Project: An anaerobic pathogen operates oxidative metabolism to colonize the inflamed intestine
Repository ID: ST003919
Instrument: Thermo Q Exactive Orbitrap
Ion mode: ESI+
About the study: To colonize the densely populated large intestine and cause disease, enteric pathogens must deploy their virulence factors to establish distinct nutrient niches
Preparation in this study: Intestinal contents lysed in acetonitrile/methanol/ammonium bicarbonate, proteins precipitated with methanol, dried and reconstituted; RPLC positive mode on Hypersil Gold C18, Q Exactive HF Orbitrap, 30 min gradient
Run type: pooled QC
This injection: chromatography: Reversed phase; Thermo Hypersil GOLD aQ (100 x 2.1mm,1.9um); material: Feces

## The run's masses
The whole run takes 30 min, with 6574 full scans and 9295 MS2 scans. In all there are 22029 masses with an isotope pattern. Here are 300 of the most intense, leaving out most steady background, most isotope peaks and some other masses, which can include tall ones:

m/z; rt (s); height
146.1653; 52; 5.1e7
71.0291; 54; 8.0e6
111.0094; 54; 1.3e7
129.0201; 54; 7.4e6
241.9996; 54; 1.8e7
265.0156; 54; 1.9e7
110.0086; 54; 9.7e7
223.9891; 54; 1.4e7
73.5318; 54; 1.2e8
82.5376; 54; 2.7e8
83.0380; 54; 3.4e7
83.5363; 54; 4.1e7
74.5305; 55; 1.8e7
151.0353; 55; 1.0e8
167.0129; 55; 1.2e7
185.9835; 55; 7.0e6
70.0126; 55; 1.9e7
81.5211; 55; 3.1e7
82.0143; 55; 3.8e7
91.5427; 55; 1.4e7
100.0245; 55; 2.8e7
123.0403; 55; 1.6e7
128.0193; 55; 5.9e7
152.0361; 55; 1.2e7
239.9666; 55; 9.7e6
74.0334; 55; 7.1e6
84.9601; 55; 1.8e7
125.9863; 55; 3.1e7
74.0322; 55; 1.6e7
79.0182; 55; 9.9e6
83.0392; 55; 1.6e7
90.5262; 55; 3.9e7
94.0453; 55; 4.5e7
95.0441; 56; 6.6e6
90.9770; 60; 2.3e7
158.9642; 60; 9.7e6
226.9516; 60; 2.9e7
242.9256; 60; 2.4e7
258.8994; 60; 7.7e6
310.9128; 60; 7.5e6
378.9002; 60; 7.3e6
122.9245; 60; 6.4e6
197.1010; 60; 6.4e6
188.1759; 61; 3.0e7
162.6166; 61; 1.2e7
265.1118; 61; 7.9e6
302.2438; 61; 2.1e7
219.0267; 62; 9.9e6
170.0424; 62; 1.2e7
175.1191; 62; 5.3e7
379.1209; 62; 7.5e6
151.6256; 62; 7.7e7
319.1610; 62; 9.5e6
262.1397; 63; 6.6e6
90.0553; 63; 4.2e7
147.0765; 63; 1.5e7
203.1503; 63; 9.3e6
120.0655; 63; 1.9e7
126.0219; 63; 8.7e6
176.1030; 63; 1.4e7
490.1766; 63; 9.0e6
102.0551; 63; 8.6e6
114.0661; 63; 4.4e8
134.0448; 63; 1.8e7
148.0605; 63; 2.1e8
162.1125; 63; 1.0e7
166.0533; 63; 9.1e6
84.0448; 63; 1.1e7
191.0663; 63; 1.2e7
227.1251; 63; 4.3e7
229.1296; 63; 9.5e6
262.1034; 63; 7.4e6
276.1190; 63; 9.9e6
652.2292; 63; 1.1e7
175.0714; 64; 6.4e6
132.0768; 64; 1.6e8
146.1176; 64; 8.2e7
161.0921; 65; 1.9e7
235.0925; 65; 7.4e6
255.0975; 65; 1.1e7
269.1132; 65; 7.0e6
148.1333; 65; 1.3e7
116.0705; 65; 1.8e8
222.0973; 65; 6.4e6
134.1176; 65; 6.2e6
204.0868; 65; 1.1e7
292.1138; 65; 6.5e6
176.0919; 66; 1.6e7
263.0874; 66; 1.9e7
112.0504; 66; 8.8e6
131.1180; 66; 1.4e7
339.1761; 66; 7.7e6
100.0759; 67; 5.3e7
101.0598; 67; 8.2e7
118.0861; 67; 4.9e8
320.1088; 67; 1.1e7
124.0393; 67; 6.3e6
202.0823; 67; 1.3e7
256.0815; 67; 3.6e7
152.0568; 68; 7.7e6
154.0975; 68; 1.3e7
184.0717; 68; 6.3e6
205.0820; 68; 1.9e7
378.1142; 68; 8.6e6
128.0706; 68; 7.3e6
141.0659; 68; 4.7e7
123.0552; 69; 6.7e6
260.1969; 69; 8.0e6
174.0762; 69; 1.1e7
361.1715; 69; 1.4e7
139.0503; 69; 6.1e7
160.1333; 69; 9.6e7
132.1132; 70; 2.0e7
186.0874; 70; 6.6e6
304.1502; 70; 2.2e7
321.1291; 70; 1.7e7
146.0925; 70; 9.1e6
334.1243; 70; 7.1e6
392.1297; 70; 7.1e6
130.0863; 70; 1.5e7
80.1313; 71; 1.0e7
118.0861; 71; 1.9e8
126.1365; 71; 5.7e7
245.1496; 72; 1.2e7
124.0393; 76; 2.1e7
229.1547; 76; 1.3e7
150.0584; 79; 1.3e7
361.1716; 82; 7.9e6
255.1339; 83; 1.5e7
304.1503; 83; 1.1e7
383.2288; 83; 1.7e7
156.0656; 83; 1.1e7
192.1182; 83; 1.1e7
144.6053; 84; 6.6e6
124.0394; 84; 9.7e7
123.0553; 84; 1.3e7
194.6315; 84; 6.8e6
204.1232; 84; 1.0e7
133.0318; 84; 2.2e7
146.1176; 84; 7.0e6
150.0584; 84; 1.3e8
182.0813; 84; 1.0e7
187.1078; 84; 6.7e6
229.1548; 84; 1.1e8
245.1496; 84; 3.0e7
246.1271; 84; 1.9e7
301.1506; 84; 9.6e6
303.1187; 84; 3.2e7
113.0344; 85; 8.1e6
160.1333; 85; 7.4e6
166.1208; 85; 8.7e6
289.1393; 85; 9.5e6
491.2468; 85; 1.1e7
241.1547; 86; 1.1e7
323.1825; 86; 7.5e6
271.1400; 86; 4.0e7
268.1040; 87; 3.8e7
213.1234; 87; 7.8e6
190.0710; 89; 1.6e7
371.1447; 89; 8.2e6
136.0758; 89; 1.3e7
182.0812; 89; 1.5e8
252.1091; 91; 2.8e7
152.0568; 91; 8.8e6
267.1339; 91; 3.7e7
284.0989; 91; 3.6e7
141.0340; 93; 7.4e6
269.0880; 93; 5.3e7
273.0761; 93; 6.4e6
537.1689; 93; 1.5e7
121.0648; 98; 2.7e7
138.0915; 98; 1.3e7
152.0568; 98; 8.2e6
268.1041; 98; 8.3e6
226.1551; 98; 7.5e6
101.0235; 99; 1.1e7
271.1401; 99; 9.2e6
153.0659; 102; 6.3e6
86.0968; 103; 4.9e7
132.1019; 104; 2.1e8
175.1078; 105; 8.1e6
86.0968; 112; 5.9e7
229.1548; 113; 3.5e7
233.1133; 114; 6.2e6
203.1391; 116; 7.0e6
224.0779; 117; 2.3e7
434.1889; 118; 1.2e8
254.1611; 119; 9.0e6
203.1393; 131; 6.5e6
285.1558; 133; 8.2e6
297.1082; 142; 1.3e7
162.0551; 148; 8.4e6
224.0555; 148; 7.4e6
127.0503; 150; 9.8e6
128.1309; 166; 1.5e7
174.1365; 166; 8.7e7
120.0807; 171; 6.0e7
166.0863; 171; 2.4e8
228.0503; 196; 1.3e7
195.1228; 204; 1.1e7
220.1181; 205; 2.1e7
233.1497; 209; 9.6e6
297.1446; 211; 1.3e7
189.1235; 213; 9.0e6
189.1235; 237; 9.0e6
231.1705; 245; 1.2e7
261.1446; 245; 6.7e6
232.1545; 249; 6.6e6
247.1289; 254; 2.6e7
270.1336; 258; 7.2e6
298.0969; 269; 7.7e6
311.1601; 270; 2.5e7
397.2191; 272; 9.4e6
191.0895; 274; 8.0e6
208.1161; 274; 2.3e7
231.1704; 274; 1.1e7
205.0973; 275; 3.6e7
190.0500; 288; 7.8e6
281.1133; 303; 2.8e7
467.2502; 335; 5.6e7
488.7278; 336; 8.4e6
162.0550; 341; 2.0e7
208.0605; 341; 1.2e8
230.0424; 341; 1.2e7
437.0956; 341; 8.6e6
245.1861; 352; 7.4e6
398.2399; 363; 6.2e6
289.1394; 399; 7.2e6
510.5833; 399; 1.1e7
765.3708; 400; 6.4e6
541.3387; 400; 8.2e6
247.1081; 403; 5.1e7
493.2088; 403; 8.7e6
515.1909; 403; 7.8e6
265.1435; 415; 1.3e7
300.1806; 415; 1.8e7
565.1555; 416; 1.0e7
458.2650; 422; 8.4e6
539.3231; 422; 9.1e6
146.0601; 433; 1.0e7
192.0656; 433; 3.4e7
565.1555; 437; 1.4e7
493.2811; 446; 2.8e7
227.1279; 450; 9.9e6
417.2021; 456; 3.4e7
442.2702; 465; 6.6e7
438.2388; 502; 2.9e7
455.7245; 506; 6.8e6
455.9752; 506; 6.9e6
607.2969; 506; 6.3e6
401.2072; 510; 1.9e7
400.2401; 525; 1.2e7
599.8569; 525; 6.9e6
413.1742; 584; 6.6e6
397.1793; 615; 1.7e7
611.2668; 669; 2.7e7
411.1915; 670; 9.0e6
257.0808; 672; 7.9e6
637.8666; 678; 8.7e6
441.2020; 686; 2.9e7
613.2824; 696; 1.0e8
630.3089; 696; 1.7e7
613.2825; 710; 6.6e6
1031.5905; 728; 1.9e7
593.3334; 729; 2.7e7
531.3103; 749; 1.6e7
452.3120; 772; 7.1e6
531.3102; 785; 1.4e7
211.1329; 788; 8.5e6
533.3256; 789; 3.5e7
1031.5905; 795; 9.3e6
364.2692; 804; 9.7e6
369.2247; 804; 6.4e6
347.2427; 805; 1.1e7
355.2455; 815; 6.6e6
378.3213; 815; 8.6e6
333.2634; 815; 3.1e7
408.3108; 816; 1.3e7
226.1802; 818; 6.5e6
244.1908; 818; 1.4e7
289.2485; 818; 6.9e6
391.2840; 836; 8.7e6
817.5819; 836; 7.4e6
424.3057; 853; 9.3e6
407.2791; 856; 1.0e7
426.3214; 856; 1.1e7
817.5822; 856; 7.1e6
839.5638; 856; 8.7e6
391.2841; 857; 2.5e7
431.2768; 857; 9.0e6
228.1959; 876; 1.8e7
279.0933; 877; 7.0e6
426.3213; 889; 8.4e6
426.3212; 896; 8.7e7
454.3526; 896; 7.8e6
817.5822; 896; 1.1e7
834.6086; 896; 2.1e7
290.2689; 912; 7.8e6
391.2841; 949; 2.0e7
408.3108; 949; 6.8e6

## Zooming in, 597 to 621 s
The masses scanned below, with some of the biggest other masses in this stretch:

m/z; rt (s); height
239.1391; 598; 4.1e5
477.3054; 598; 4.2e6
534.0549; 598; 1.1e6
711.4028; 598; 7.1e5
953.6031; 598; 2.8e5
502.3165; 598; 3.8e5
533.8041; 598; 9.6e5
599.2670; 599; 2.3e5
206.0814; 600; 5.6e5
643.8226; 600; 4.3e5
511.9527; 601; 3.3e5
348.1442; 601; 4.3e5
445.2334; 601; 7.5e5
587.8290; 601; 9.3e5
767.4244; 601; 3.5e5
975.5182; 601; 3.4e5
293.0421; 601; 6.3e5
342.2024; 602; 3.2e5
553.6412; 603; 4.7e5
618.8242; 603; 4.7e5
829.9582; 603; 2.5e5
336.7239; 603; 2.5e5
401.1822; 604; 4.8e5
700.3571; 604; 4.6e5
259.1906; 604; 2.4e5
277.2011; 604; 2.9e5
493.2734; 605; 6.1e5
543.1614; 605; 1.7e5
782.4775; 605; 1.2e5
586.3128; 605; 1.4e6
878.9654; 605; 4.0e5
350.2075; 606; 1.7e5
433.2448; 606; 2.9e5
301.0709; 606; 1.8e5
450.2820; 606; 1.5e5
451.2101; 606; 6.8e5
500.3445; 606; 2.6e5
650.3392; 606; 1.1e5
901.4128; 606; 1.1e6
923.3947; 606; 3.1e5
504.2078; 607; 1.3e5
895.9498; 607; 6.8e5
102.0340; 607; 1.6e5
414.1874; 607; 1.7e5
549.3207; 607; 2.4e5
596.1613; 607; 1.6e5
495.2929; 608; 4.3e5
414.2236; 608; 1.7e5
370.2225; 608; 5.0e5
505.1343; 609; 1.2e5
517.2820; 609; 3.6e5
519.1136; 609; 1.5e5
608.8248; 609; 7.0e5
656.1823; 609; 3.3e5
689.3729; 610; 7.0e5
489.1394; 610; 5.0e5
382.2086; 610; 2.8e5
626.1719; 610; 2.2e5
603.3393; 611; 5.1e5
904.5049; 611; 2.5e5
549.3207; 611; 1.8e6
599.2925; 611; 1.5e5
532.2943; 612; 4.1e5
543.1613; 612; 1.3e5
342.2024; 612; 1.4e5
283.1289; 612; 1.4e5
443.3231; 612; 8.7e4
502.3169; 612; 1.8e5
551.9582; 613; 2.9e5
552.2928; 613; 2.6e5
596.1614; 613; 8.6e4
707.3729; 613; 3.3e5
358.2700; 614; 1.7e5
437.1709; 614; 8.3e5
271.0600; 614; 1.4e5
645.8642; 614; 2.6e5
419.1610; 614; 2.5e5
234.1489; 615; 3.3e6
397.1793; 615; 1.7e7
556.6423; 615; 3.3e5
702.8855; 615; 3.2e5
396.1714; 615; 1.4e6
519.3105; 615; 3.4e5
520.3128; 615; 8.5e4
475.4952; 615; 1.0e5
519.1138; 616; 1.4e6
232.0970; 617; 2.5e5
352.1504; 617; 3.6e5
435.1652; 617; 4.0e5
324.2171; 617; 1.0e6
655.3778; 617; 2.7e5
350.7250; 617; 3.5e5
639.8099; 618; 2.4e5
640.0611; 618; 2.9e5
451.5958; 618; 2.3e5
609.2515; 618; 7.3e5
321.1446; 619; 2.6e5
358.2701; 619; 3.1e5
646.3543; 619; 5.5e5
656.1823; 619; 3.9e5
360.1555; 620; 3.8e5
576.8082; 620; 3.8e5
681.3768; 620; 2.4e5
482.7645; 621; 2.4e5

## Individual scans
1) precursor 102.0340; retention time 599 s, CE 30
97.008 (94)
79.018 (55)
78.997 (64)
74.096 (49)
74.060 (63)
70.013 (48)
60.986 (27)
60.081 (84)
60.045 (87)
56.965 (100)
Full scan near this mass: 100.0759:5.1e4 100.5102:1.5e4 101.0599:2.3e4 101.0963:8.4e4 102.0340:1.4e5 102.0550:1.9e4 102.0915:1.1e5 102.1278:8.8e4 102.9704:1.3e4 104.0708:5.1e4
Unknown. The spectrum may be mixed.

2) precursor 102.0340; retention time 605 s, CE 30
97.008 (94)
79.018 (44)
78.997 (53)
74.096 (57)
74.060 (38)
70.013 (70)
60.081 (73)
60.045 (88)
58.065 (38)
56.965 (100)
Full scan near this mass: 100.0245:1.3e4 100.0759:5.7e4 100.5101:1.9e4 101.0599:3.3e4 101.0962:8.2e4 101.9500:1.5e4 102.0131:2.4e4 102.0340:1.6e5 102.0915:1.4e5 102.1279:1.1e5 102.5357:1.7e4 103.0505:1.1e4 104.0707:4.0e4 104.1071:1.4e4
Unknown. The spectrum may be mixed.

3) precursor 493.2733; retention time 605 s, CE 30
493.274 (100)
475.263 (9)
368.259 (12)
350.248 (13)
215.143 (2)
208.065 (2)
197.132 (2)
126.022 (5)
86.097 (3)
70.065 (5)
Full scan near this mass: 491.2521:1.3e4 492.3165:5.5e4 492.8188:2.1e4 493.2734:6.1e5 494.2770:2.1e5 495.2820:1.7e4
Neutral losses: H2O to 475.263. Ranked ion formulas (unconfirmed): C26H41N2O5S+ 0.77. Under C26H41N2O5S+: peaks explained: 475.263 C26H39N2O4S+, 368.259 C24H34NO2+, 350.248 C24H32NO+, 215.143 C15H19O+, 208.065 C7H14NO4S+, 197.132 C15H17+, 126.022 C2H8NO3S+, 86.097 C5H12N+, 70.065 C4H8N+.

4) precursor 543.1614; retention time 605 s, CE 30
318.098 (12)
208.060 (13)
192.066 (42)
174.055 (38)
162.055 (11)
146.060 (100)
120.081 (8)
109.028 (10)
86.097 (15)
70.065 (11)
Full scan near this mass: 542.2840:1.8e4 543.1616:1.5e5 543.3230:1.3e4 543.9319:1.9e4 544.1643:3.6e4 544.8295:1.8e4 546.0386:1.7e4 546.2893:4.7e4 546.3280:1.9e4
By mass alone: 120.081 C8H10N+, 109.028 C6H5O2+, 70.065 C4H8N+. Ranked ion formulas (unconfirmed): C26H27N2O11+ 0.35.

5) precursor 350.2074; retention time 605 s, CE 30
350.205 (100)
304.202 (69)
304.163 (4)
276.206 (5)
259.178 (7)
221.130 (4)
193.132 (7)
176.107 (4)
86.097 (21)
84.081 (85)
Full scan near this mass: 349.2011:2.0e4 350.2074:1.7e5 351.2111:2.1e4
Neutral losses: CH2O2 to 304.202. Ranked ion formulas (unconfirmed): C18H28N3O4+ 0.97. The first would be C18H27N3O4 as [M+H]+. Under C18H28N3O4+: peaks explained: 304.202 C17H26N3O2+, 176.107 C11H14NO+, 86.097 C5H12N+, 84.081 C5H10N+.

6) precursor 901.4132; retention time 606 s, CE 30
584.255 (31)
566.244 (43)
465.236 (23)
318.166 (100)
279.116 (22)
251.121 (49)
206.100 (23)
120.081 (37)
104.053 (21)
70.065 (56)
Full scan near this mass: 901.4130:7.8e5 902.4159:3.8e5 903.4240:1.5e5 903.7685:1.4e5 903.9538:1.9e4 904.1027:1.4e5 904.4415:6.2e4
Tentative composition C42H61N8O12S+.
Annotated peaks:
  318.166: C13H24N3O6+
  120.081: C8H10N+
  104.053: C4H10NS+
  70.065: C4H8N+
Possible structures for C42H60N8O12S [M+H]+ (probability):
  0.12 CSCCC(N)C(=O)NC(Cc1ccccc1)C(=O)NC(C)C(=O)NC(CO)C(=O)NC(Cc1ccccc1)C(=O)N1CCCC1C(=O)NC(C(=O)NC(C(=O)O)C(C)O)C(C)O (in silico)
  0.88 other

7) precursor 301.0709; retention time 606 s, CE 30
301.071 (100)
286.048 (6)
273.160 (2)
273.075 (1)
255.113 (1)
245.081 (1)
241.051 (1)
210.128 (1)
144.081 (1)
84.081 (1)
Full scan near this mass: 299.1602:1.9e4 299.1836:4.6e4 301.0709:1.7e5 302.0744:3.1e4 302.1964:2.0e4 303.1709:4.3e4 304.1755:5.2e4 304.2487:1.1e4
Neutral losses: CO to 273.075, C2H4O2 to 241.051. By mass alone: 84.081 C5H10N+.

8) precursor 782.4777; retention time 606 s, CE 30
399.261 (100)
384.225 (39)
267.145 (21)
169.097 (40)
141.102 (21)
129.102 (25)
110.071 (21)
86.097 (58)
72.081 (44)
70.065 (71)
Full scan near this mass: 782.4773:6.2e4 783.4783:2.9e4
By mass alone: 169.097 C8H13N2O2+, 141.102 C7H13N2O+, 129.102 C6H13N2O+, 110.071 C5H8N3+, 86.097 C5H12N+, 72.081 C4H10N+, 70.065 C4H8N+.

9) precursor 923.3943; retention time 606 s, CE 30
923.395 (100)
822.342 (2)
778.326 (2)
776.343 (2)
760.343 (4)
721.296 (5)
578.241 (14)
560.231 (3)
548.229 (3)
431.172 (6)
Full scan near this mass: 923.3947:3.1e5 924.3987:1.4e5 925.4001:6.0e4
No confident match or formula.

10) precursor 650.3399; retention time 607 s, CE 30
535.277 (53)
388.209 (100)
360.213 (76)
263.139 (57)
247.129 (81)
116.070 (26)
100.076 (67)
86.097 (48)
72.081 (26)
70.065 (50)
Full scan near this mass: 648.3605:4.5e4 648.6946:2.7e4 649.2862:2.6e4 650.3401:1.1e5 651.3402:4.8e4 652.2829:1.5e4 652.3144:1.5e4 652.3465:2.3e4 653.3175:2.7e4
C31H48N5O10+; most likely C31H47N5O10 as [M+H]+. No structure assigned.
Annotated peaks:
  535.277: C26H39N4O8+
  388.209: C17H30N3O7+
  360.213: C16H30N3O6+
  263.139: C14H19N2O3+
  247.129: C10H19N2O5+
  116.070: C5H10NO2+
  100.076: C5H10NO+
  86.097: C5H12N+
  72.081: C4H10N+
  70.065: C4H8N+

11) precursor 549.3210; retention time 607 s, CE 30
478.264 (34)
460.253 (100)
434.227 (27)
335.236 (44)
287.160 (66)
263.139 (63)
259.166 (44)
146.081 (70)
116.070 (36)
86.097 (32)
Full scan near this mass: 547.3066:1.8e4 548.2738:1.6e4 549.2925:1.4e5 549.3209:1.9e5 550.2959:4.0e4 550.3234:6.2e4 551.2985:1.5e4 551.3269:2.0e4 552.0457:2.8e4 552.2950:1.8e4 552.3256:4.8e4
C26H49N2O8S+; most likely C26H45NO8S as [M+NH4]+. No structure assigned. Likely class: Steroids and steroid derivatives. A better scan would help confirm this.
Annotated peaks:
  460.253: C26H38NO4S+
  335.236: C16H35N2O3S+
  287.160: C13H23N2O5+
  263.139: C14H19N2O3+
  259.166: C12H23N2O4+
  146.081: C6H12NO3+
  116.070: C5H10NO2+
  86.097: C5H12N+
Possible structures for C26H45NO8S [M+NH4]+ (probability):
  0.07 CC(CCC(=O)NCCS(=O)(=O)O)C1CCC2C3C(O)CC4C(O)C(O)CCC4(C)C3CC(O)C12C
  0.03 CC(CCC(=O)NCCS(=O)(=O)O)C1CCC2(O)C3C(O)CC4CC(O)CC(O)C4(C)C3CCC12C
  0.90 other

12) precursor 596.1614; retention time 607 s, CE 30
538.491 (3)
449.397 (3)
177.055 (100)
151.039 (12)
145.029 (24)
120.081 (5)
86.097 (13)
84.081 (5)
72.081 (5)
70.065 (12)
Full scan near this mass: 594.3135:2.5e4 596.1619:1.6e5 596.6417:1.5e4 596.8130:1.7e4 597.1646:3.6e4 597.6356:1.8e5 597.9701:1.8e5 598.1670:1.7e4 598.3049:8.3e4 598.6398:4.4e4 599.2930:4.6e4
Composition C26H30NO15+; not identified further.
Annotated peaks:
  177.055: C10H9O3+
  151.039: C8H7O3+
  145.029: C9H5O2+

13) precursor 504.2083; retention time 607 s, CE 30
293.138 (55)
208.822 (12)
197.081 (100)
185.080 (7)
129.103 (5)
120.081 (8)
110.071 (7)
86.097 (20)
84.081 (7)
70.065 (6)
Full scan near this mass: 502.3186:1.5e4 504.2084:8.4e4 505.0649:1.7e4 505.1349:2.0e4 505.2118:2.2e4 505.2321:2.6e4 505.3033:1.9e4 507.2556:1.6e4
By mass alone: 129.103 C6H13N2O+, 120.081 C8H10N+, 110.071 C5H8N3+, 84.081 C5H10N+, 70.065 C4H8N+.

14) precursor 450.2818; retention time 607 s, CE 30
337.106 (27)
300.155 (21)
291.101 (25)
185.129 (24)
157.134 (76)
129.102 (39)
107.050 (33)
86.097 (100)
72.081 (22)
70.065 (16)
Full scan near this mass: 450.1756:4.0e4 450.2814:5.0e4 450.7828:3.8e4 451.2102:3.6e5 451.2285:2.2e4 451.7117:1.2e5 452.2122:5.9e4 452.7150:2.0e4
By mass alone: 157.134 C8H17N2O+, 129.102 C6H13N2O+, 107.050 C7H7O+, 86.097 C5H12N+, 72.081 C4H10N+, 70.065 C4H8N+. The spectrum may be mixed.

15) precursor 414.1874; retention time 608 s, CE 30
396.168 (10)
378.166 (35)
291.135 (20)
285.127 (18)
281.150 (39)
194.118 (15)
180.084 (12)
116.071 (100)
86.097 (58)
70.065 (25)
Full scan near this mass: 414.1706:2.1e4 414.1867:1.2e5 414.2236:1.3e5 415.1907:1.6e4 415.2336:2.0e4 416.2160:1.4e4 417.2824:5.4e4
Neutral losses: 2 H2O to 378.166. Ranked ion formulas (unconfirmed): C18H28N3O8+ 0.67. The first would be C18H27N3O8 as [M+H]+. Under C18H28N3O8+: fragments: 378.166 C18H24N3O6+, 291.135 C15H19N2O4+, 281.150 C14H21N2O4+, 194.118 C11H16NO2+, 116.071 C5H10NO2+, 86.097 C5H12N+, 70.065 C4H8N+. The spectrum may be mixed.

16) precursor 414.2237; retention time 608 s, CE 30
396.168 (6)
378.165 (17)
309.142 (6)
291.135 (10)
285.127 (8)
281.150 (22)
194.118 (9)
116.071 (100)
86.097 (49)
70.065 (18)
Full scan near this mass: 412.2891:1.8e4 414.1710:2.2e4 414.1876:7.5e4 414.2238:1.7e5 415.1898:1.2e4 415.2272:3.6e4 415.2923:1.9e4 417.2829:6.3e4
Ranked ion formulas (unconfirmed): C19H32N3O7+ 0.57. The first would be C19H31N3O7 as [M+H]+. Under C19H32N3O7+: assigned product ions: 281.150 C14H21N2O4+, 194.118 C11H16NO2+, 116.071 C5H10NO2+, 86.097 C5H12N+, 70.065 C4H8N+.

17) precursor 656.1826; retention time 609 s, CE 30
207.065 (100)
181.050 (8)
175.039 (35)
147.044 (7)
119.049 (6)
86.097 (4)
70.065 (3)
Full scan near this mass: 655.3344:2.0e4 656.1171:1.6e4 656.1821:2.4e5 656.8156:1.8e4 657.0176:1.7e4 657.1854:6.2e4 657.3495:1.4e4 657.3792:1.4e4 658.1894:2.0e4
C28H34NO17+; most likely C28H30O17 as [M+NH4]+. No structure assigned. Likely class: Organooxygen compounds.
Annotated peaks:
  207.065: C11H11O4+
  181.050: C9H9O4+
  175.039: C10H7O3+
  147.044: C9H7O2+
  119.049: C8H7O+

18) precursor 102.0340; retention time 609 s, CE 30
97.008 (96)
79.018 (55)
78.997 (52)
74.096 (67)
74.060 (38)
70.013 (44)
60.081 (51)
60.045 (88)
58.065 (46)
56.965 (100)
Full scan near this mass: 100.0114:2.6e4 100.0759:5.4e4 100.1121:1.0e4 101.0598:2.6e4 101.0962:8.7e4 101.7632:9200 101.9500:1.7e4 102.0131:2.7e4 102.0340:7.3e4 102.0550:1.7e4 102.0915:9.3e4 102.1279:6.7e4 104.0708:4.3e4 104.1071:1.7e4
No confident match or formula. The spectrum may be mixed.

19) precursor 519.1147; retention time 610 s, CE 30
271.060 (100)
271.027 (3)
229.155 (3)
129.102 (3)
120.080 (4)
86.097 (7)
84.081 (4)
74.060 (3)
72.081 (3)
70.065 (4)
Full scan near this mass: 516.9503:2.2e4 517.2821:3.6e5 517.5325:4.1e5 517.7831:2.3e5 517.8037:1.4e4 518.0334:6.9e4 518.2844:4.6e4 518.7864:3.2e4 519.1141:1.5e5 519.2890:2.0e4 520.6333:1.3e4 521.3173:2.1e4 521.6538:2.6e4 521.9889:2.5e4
Tentative composition C24H23O13+. A better scan would help confirm this.
Annotated peaks:
  271.060: C15H11O5+
Possible structures (probability):
  0.17 Pelargonidin 3-O-(6-O-malonyl-glucoside), O=C(O)CC(=O)OCC1OC(Oc2cc3c(O)cc(O)cc3[o+]c2-c2ccc(O)cc2)C(O)C(O)C1O as [M]+
  0.03 O=C(O)CC(=O)OCC1OC(Oc2cc(O)c3c(=O)cc(-c4ccc(O)cc4)oc3c2)C(O)C(O)C1O as [M+H]+
  0.80 other

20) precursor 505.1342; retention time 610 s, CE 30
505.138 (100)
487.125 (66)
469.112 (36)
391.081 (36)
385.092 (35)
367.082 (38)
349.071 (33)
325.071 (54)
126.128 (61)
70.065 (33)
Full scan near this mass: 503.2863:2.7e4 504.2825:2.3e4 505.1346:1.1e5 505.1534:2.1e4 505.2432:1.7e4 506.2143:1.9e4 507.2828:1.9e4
Neutral losses: H2O to 487.125, C6H12O6 to 325.071. By mass alone: 126.128 C8H16N+, 70.065 C4H8N+. Ranked ion formulas (unconfirmed): C25H21N4O8+ 0.09.

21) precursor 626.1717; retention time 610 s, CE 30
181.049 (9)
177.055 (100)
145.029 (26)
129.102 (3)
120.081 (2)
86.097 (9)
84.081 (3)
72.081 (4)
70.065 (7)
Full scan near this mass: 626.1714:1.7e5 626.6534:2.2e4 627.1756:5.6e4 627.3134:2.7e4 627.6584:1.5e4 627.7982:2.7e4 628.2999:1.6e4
C27H32NO16+; most likely C27H28O16 as [M+NH4]+. No structure assigned.
Annotated peaks:
  181.049: C9H9O4+
  177.055: C10H9O3+
  145.029: C9H5O2+

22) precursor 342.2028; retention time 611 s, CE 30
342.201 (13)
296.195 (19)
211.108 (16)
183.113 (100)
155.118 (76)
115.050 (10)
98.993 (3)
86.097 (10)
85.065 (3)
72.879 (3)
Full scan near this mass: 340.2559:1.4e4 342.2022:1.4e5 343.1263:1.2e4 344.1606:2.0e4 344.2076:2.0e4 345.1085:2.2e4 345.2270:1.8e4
Composition C16H28N3O5+; not identified further.
Annotated peaks:
  342.201: precursor
  211.108: C10H15N2O3+
  183.113: C9H15N2O2+
  155.118: C8H15N2O+
  115.050: C4H7N2O2+
  86.097: C5H12N+

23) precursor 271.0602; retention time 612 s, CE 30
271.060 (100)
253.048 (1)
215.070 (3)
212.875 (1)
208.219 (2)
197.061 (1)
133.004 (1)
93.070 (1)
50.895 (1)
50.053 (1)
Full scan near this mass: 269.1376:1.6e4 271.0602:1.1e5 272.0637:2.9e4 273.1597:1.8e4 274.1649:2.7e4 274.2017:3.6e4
Composition C15H11O5+; not identified further.

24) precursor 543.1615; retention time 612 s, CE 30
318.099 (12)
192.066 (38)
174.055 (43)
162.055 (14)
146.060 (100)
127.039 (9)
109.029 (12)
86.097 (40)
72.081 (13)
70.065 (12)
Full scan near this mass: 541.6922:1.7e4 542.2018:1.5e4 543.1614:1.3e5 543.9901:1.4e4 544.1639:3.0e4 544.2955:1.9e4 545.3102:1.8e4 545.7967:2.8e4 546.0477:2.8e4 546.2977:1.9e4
By mass alone: 127.039 C6H7O3+, 109.029 C6H5O2+, 86.097 C5H12N+, 72.081 C4H10N+, 70.065 C4H8N+.

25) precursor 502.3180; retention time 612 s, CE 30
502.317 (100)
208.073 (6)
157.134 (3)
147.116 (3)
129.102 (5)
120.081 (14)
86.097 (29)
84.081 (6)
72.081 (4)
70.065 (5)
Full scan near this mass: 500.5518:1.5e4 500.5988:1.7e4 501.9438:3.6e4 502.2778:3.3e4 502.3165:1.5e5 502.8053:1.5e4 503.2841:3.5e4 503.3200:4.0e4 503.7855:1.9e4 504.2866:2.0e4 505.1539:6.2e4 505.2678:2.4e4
By mass alone: 157.134 C8H17N2O+, 129.102 C6H13N2O+, 120.081 C8H10N+, 86.097 C5H12N+, 84.081 C5H10N+, 72.081 C4H10N+, 70.065 C4H8N+.

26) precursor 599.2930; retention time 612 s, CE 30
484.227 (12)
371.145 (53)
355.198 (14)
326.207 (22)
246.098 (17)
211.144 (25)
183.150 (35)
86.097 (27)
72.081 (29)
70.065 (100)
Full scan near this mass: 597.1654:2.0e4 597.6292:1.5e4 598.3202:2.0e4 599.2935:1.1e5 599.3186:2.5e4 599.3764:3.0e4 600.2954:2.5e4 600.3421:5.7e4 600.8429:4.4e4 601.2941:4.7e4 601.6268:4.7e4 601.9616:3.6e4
C27H43N4O11+; most likely C27H42N4O11 as [M+H]+. No structure assigned.
Annotated peaks:
  371.145: C16H23N2O8+
  326.207: C16H28N3O4+
  246.098: C10H16NO6+
  211.144: C11H19N2O2+
  183.150: C10H19N2O+
  86.097: C5H12N+
  72.081: C4H10N+
  70.065: C4H8N+

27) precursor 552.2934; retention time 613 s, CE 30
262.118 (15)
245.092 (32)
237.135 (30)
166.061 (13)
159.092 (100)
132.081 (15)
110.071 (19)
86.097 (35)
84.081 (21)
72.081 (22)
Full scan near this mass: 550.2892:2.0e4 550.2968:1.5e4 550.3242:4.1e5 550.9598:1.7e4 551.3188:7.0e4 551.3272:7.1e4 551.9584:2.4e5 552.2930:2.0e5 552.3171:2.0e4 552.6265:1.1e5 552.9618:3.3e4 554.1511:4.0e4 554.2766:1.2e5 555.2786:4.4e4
By mass alone: 159.092 C10H11N2+, 132.081 C9H10N+, 110.071 C5H8N3+, 86.097 C5H12N+, 84.081 C5H10N+, 72.081 C4H10N+. The spectrum may be mixed.

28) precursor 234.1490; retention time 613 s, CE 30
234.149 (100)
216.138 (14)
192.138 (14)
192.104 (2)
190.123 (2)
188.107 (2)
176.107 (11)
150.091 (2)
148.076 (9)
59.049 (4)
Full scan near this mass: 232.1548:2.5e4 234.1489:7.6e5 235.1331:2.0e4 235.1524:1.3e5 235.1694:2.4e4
Composition C14H20NO2+; not identified further.
Annotated peaks:
  234.149: precursor
  216.138: C14H18NO+ loss of H2O
  192.138: C12H18NO+ loss of C2H2O
  190.123: C12H16NO+ loss of C2H4O
  188.107: C12H14NO+ loss of C2H6O
  176.107: C11H14NO+ loss of C3H6O
  150.091: C9H12NO+ loss of C5H8O
  148.076: C9H10NO+ loss of C5H10O
  59.049: C3H7O+

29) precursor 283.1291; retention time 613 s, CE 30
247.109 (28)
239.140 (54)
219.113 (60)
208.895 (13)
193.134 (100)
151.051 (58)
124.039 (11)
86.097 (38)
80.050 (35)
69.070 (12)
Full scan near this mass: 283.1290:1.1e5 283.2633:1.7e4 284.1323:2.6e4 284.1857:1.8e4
C13H19N2O5+; most likely C13H18N2O5 as [M+H]+. No structure assigned. Likely class: Carboxylic acids and derivatives.
Annotated peaks:
  247.109: C13H15N2O3+ loss of 2 H2O
  239.140: C12H19N2O3+ loss of CO2
  219.113: C12H15N2O2+ loss of CH2O2 + H2O
  193.134: C11H17N2O+ loss of C2H2O4
  151.051: C7H7N2O2+
  124.039: C6H6NO2+
  86.097: C5H12N+
  80.050: C5H6N+
  69.070: C5H9+
Possible structures for C13H18N2O5 [M+H]+ (probability):
  0.13 CCC(C)C(NC(=O)Cn1cccc1C(=O)O)C(=O)O (in silico)
  0.87 other

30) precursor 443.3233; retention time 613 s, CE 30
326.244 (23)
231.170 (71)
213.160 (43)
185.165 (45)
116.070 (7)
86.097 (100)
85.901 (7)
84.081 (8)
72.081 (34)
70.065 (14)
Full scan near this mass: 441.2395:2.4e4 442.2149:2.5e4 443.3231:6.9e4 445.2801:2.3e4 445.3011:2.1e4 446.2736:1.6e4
C22H43N4O5+; most likely C22H42N4O5 as [M+H]+. No structure assigned. Likely class: Polypeptides.
Annotated peaks:
  326.244: C17H32N3O3+
  231.170: C11H23N2O3+
  213.160: C11H21N2O2+
  185.165: C10H21N2O+
  116.070: C5H10NO2+
  86.097: C5H12N+
  84.081: C5H10N+
  72.081: C4H10N+
  70.065: C4H8N+
Possible structures for C22H42N4O5 [M+H]+ (probability):
  0.11 CC(C)CC(NC(=O)C(NC(=O)C(CC(C)C)NC(=O)C(N)C(C)C)C(C)C)C(=O)O
  0.89 other

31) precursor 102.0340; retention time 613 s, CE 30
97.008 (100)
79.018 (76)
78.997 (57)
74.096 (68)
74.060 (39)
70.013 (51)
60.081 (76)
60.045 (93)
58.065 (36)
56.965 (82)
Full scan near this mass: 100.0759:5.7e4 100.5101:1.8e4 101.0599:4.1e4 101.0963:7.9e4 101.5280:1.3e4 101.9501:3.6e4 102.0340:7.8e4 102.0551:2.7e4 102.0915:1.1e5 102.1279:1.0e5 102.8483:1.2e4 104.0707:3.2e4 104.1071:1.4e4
No confident match or formula. The spectrum may be mixed.

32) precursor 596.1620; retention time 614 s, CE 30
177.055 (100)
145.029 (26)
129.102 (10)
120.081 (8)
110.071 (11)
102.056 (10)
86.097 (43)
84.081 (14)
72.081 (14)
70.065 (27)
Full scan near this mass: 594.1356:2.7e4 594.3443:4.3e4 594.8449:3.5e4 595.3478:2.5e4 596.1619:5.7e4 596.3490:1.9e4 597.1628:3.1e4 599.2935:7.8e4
Composition C26H30NO15+; not identified further.
Annotated peaks:
  177.055: C10H9O3+
  145.029: C9H5O2+

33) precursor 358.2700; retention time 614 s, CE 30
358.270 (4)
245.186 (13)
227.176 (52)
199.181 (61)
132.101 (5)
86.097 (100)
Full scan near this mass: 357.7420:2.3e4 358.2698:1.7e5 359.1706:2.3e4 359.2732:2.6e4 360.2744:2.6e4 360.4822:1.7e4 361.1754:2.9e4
C18H36N3O4+; most likely C18H35N3O4 as [M+H]+. No structure assigned.
Annotated peaks:
  358.270: precursor
  245.186: C12H25N2O3+
  227.176: C12H23N2O2+
  199.181: C11H23N2O+
  132.101: C6H14NO2+
  86.097: C5H12N+
Possible structures for C18H35N3O4 [M+H]+ (probability):
  0.15 Leu-leu-leu, CC(C)CC(N)C(=O)NC(CC(C)C)C(=O)NC(CC(C)C)C(=O)O
  0.04 Ile-Ile-Ile, CCC(C)C(N)C(=O)NC(C(=O)NC(C(=O)O)C(C)CC)C(C)CC
  0.81 other

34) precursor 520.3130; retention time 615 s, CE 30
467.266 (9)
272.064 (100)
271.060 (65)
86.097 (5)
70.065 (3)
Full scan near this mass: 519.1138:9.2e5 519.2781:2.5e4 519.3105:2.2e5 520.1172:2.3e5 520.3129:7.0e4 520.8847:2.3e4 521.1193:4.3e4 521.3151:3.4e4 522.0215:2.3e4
Composition C25H47N2O7S+; not identified further. What was isolated is the M+1 isotope of that ion. The spectrum may be mixed.

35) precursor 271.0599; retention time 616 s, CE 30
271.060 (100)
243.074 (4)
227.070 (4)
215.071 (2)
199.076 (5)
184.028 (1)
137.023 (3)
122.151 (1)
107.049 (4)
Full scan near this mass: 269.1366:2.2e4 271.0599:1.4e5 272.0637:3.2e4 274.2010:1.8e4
Composition C15H11O5+; not identified further.
Annotated peaks:
  271.060: precursor
  227.070: C14H11O3+ loss of CO2
  215.071: C13H11O3+ loss of C2O2
  199.076: C13H11O2+ loss of C2O3
  137.023: C7H5O3+
  107.049: C7H7O+

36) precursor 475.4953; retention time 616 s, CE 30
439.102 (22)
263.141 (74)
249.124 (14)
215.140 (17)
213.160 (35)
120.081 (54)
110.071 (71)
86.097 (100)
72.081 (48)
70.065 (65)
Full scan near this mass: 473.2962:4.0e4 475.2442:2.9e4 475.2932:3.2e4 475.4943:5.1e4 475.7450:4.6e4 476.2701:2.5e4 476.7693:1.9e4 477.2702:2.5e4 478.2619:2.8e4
By mass alone: 120.081 C8H10N+, 110.071 C5H8N3+, 86.097 C5H12N+, 72.081 C4H10N+, 70.065 C4H8N+. The spectrum may be mixed.

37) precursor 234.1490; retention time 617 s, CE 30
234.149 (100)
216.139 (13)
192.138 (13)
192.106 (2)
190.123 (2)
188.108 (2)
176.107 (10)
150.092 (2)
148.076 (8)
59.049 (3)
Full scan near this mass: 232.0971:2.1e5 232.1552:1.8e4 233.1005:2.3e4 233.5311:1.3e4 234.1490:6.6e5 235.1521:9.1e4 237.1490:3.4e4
Composition C14H20NO2+; not identified further.
Annotated peaks:
  234.149: precursor
  216.139: C14H18NO+ loss of H2O
  192.138: C12H18NO+ loss of C2H2O
  190.123: C12H16NO+ loss of C2H4O
  188.108: C12H14NO+ loss of C2H6O
  176.107: C11H14NO+ loss of C3H6O
  150.092: C9H12NO+ loss of C5H8O
  148.076: C9H10NO+ loss of C5H10O
  59.049: C3H7O+

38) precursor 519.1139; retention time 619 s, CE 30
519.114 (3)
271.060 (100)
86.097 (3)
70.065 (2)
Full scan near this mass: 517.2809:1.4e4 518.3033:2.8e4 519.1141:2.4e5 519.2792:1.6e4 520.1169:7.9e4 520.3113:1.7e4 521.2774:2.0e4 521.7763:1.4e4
Tentative composition C24H23O13+.
Annotated peaks:
  519.114: precursor
  271.060: C15H11O5+
Possible structures (probability):
  0.19 Pelargonidin 3-O-(6-O-malonyl-glucoside), O=C(O)CC(=O)OCC1OC(Oc2cc3c(O)cc(O)cc3[o+]c2-c2ccc(O)cc2)C(O)C(O)C1O as [M]+
  0.04 O=C(O)CC(=O)OCC1OC(Oc2cc(O)c3c(=O)cc(-c4ccc(O)cc4)oc3c2)C(O)C(O)C1O as [M+H]+
  0.77 other

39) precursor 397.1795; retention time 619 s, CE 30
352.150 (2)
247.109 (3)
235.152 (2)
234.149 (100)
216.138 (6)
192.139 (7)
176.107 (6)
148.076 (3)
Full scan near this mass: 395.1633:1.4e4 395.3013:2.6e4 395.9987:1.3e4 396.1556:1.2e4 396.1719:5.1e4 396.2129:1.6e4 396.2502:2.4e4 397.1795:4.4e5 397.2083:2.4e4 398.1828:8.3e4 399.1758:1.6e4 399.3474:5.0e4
C19H29N2O5S+; most likely C19H28N2O5S as [M+H]+. No structure assigned. Likely class: Carboxylic acids and derivatives.
Annotated peaks:
  234.149: C14H20NO2+
  216.138: C14H18NO+
  192.139: C12H18NO+
  176.107: C11H14NO+

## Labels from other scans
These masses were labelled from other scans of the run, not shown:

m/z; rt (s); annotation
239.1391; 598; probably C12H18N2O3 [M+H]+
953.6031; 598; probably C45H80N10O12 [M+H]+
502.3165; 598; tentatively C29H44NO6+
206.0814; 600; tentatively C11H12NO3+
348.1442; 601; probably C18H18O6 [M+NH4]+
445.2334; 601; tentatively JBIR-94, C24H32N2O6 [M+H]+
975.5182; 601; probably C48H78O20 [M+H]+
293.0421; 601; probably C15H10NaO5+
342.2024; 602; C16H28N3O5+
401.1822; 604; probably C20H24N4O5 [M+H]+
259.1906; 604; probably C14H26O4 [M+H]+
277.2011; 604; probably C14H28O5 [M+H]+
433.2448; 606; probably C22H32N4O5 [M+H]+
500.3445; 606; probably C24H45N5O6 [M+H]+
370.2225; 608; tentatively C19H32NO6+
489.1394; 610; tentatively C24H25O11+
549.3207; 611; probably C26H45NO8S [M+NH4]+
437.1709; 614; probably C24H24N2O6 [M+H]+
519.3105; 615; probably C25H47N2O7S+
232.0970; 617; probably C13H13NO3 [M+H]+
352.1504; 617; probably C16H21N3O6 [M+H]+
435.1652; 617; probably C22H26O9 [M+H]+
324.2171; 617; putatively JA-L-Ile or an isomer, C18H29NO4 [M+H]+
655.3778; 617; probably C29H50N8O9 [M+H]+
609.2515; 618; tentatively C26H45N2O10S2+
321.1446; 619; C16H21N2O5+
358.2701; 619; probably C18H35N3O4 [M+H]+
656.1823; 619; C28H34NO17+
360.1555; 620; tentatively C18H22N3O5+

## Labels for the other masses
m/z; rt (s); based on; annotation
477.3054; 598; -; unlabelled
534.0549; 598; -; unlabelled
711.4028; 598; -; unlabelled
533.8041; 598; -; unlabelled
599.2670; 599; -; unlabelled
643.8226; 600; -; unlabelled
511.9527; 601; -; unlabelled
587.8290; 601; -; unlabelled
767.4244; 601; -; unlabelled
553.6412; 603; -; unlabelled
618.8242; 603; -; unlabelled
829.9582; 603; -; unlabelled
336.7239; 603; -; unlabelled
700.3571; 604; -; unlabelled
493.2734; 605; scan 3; unlabelled
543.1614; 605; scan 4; unlabelled
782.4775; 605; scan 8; unlabelled
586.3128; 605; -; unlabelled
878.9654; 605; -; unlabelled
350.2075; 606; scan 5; unlabelled
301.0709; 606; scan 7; unlabelled
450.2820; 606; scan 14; unlabelled
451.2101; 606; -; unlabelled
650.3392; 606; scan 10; probably C31H47N5O10 [M+H]+
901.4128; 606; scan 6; tentatively C42H61N8O12S+
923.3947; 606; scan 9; unlabelled
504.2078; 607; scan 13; unlabelled
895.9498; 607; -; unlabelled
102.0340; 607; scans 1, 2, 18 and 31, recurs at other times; unlabelled (perhaps background, or a peak's tail)
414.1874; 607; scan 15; unlabelled
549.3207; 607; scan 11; probably C26H45NO8S [M+NH4]+
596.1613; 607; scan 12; C26H30NO15+
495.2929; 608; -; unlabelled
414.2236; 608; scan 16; unlabelled
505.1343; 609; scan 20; unlabelled
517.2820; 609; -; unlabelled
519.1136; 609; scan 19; tentatively C24H23O13+
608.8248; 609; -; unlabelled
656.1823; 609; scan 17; probably C28H30O17 [M+NH4]+
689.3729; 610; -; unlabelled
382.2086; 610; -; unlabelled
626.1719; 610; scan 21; probably C27H28O16 [M+NH4]+
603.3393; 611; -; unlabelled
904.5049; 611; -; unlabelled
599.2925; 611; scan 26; probably C27H42N4O11 [M+H]+
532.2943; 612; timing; probably [M+H]+ of the molecule that gives 549.3207 (C26H45NO8S)
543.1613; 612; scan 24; unlabelled
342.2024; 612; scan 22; C16H28N3O5+
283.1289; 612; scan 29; probably C13H18N2O5 [M+H]+
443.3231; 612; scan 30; probably C22H42N4O5 [M+H]+
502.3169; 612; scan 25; unlabelled
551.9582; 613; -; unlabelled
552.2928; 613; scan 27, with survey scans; probably an isotope peak of 551.9582
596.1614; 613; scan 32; C26H30NO15+
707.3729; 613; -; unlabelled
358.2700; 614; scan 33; probably C18H35N3O4 [M+H]+
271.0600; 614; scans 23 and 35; probably C15H11O5+
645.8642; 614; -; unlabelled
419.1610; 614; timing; probably [M+Na]+ of the molecule that gives 397.1793 (C19H28N2O5S)
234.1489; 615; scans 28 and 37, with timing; C14H20NO2+, probably an in-source fragment of the molecule that gives 397.1793 (C19H28N2O5S)
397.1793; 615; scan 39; probably C19H28N2O5S [M+H]+
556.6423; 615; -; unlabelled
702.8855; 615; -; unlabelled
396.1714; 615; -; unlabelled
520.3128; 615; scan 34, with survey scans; probably an isotope peak of 519.3105
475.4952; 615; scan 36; unlabelled
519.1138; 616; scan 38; tentatively C24H23O13+
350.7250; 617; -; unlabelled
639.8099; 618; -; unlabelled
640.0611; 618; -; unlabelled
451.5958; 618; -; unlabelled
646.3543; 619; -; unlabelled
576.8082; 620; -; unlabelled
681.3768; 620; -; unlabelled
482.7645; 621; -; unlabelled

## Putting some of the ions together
- At 611 s, 2 masses probably come from one molecule, C26H45NO8S: 549.3207 [M+NH4]+ and 532.2943 [M+H]+.
- At 615 s, 3 masses probably come from one molecule, C19H28N2O5S: 397.1793 [M+H]+, 419.1610 [M+Na]+ and 234.1489 fragment.